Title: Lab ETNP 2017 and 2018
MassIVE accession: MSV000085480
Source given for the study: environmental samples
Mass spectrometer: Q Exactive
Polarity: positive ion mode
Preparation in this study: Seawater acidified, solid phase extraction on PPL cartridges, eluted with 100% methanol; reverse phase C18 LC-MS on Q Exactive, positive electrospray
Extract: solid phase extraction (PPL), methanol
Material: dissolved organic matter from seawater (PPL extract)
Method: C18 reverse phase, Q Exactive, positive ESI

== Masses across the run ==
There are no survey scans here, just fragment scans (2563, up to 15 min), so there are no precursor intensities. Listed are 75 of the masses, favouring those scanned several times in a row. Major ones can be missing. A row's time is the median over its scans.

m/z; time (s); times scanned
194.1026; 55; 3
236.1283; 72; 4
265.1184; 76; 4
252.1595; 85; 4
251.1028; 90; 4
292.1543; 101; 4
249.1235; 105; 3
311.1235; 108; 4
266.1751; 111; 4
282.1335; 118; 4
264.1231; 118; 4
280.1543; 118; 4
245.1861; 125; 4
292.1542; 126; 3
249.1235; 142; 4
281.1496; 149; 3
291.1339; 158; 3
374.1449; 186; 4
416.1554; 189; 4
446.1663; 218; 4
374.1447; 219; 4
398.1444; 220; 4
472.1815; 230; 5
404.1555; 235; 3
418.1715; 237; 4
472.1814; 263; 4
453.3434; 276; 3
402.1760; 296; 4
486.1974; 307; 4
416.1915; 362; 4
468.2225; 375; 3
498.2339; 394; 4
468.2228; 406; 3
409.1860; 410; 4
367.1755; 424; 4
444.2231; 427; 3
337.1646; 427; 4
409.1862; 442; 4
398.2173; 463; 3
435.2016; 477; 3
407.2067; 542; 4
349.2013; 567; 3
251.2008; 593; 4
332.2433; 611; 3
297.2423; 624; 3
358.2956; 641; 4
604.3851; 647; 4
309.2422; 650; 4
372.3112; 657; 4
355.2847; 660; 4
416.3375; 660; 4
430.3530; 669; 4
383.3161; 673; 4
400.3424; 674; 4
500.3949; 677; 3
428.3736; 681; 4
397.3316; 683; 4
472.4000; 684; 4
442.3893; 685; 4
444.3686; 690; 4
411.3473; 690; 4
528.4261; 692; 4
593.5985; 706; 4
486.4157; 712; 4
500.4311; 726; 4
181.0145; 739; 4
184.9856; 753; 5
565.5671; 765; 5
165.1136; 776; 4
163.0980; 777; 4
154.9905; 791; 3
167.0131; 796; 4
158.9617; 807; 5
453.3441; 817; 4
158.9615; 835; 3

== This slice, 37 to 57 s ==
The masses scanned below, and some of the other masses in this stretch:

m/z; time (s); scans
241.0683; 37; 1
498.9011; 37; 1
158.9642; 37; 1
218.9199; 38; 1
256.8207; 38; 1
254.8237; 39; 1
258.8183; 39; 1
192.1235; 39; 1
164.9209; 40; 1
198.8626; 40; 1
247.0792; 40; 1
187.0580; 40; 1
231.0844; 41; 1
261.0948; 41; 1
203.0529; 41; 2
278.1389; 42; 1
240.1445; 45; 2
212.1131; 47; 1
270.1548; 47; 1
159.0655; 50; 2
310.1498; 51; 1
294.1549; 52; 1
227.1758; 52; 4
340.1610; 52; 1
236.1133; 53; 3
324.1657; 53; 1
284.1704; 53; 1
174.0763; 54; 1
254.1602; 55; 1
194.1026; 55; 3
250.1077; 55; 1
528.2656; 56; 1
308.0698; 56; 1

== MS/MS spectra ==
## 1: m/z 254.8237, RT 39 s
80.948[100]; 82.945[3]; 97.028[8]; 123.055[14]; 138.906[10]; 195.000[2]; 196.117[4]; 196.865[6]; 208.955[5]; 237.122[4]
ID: Likely inorganic or metal-containing ion.

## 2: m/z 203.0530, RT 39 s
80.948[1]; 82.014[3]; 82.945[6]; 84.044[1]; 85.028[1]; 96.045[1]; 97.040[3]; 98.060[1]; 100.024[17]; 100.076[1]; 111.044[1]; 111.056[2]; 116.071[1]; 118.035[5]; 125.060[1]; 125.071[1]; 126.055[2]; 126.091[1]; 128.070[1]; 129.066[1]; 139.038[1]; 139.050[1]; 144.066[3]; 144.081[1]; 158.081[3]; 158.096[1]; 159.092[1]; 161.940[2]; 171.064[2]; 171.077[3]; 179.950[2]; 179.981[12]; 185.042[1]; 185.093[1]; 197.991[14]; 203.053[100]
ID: Best ion formula, uncertain: C6H12NaO6+. The call may need more than this one scan.

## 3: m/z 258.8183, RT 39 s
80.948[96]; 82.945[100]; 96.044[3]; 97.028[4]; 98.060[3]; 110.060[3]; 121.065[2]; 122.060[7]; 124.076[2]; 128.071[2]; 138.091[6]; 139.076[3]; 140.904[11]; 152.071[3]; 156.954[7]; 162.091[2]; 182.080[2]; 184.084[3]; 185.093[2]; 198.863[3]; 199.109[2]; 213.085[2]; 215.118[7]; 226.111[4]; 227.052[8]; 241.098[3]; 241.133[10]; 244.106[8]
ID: Likely inorganic or metal-containing ion.

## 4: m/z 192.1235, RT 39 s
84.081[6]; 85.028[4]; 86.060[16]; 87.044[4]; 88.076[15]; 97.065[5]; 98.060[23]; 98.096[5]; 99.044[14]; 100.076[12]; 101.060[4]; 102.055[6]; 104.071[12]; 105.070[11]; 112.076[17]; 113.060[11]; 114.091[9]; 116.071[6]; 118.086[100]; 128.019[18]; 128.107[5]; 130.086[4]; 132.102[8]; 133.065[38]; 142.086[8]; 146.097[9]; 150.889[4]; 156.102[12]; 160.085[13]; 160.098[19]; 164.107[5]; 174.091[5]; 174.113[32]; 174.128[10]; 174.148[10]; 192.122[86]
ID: C8H18NO4+; most likely C8H17NO4 as [M+H]+. No structure assigned.
Assigned peaks:
84.081 C5H10N+
85.028 C4H5O2+
86.060 C4H8NO+
87.044 C4H7O2+
88.076 C4H10NO+
97.065 C6H9O+
98.060 C5H8NO+
98.096 C6H12N+
99.044 C5H7O2+
100.076 C5H10NO+
101.060 C5H9O2+
102.055 C4H8NO2+
104.071 C4H10NO2+
112.076 C6H10NO+
113.060 C6H9O2+
114.091 C6H12NO+
116.071 C5H10NO2+
118.086 C5H12NO2+
128.107 C7H14NO+
130.086 C6H12NO2+
132.102 C6H14NO2+
142.086 C7H12NO2+
156.102 C8H14NO2+
174.113 C8H16NO3+
192.122 C8H18NO4+ precursor

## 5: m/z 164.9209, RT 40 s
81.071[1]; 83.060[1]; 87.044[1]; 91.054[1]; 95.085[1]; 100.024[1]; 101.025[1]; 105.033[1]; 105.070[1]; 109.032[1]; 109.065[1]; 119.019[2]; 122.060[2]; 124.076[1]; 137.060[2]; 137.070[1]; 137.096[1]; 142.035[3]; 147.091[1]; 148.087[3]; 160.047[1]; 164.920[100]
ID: No confident formula. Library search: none.

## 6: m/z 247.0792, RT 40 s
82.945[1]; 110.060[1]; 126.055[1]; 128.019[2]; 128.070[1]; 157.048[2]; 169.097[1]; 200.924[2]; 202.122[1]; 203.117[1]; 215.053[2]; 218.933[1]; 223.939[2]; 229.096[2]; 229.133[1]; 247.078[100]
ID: Mass differences fit CH4O to 215.053. By mass alone: 126.055 C6H8NO2+. No confident formula. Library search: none.

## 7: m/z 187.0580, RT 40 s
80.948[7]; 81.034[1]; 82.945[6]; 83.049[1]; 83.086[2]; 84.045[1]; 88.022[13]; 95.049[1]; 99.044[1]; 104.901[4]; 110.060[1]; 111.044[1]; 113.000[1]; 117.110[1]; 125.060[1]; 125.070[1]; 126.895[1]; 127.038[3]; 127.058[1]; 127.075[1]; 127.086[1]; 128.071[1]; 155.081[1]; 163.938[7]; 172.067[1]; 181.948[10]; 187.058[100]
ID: Best ion formula, uncertain: C6H12NaO5+. This ion alone may not settle the call.

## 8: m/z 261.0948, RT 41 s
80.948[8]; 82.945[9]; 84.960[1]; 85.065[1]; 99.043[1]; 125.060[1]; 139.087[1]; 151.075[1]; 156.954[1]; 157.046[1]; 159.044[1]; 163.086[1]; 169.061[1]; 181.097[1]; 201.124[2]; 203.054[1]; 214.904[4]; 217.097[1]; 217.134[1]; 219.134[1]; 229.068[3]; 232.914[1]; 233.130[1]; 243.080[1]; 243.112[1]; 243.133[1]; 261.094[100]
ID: Mass differences fit CH4O to 229.068. By mass alone: 169.061 C7H9N2O3+, 139.087 C7H11N2O+, 125.060 C7H9O2+, 85.065 C5H9O+. No confident formula. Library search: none.

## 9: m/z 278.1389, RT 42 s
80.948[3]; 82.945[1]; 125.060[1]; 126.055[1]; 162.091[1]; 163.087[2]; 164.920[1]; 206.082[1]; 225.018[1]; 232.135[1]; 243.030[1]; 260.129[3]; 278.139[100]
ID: Best ion formula, uncertain: C15H20NO4+.

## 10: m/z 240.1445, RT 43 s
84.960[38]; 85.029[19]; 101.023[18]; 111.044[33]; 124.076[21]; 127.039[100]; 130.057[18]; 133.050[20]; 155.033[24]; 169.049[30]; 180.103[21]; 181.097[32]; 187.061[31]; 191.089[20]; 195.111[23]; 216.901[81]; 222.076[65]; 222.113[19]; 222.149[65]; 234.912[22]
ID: No confident formula. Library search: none.

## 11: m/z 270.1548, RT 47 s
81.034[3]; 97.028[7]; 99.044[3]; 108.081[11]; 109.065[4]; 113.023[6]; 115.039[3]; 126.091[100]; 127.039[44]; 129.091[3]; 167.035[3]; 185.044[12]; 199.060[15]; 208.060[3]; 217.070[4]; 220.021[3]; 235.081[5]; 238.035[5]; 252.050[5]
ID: Best ion formula, uncertain: C10H24NO7+. This ion alone may not settle the call.
Assigned peaks:
97.028 C5H5O2+
108.081 C7H10N+
109.065 C7H9O+
113.023 C5H5O3+
126.091 C7H12NO+
127.039 C6H7O3+

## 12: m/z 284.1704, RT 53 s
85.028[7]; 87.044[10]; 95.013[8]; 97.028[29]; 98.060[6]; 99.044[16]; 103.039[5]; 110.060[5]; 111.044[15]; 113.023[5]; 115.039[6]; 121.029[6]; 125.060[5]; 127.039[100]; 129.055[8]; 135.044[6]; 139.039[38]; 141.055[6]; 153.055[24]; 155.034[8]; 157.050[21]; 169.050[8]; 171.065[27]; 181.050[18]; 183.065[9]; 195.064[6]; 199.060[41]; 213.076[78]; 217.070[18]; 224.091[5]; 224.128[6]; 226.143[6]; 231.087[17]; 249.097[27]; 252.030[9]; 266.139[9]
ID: No confident formula. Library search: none.

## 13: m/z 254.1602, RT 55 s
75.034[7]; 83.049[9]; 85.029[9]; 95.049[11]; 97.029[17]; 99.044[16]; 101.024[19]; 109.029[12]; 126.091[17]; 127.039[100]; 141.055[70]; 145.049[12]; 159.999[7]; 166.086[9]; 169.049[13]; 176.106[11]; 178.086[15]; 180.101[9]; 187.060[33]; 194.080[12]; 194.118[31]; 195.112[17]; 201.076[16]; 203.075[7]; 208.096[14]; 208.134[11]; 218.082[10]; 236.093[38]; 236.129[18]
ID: No confident formula. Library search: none.

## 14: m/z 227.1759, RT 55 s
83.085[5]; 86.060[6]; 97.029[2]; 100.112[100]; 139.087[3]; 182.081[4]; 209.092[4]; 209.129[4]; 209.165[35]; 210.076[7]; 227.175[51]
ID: C12H23N2O2+; most likely C12H22N2O2 as [M+H]+. No structure assigned.
Assigned peaks:
83.085 C6H11+
86.060 C4H8NO+
100.112 C6H14N+
209.165 C12H21N2O+
227.175 C12H23N2O2+ precursor
Ranked candidates for C12H22N2O2 [M+H]+:
1,8-diazacyclotetradecane-2,7-dione, O=C1CCCCC(=O)NCCCCCCN1, p=0.37
other, p=0.63

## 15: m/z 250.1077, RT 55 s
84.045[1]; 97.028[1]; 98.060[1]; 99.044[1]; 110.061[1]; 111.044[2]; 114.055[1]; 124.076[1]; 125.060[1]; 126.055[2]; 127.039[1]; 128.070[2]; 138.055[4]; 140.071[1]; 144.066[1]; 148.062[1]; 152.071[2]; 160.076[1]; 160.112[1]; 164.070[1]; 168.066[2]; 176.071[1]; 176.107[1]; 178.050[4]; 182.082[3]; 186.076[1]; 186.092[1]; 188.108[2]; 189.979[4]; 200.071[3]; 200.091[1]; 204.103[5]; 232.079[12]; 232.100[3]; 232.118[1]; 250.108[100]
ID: Composition C13H16NO4+; not identified further.
Assigned peaks:
84.045 C4H6NO+
97.028 C5H5O2+
98.060 C5H8NO+
99.044 C5H7O2+
110.061 C6H8NO+
111.044 C6H7O2+
114.055 C5H8NO2+
124.076 C7H10NO+
125.060 C7H9O2+
126.055 C6H8NO2+
127.039 C6H7O3+
128.070 C6H10NO2+
138.055 C7H8NO2+
140.071 C7H10NO2+
144.066 C6H10NO3+
152.071 C8H10NO2+
160.076 C10H10NO+
160.112 C11H14N+
164.070 C9H10NO2+
168.066 C8H10NO3+
176.071 C10H10NO2+
176.107 C11H14NO+
178.050 C9H8NO3+
182.082 C9H12NO3+
186.076 C8H12NO4+
186.092 C12H12NO+
188.108 C12H14NO+
200.071 C12H10NO2+
200.091 C9H14NO4+
250.108 C13H16NO4+ precursor

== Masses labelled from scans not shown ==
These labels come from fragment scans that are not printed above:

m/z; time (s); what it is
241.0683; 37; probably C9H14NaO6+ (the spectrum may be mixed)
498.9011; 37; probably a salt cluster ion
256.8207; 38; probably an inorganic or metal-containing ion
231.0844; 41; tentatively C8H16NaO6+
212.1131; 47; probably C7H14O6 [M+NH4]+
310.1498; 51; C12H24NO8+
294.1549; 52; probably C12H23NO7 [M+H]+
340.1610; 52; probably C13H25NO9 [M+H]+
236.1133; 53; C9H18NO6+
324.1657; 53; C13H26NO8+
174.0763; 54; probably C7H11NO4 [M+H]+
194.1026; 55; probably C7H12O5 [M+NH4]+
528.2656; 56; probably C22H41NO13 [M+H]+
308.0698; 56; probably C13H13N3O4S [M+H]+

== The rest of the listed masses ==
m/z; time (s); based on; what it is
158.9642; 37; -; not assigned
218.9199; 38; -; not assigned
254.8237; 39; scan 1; probably an inorganic or metal-containing ion
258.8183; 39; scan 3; probably an inorganic or metal-containing ion
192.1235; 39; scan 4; probably C8H17NO4 [M+H]+
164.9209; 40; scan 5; not assigned
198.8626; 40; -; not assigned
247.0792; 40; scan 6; not assigned
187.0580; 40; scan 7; tentatively C6H12NaO5+
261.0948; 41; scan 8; not assigned
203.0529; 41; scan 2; tentatively C6H12NaO6+
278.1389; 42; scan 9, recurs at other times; tentatively C15H20NO4+ (perhaps background, or a peak's tail)
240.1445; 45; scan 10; not assigned
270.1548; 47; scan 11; tentatively C10H24NO7+
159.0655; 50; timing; probably [M+H-2H2O]+ of the molecule that gives 212.1131 (C7H14O6)
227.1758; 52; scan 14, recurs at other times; probably C12H22N2O2 [M+H]+ (perhaps background, or a peak's tail)
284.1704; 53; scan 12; not assigned
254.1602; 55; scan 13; not assigned
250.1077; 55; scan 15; C13H16NO4+

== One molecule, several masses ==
- At 47 s, 2 masses probably come from one molecule, C7H14O6: 212.1131 [M+NH4]+ and 159.0655 [M+H-2H2O]+.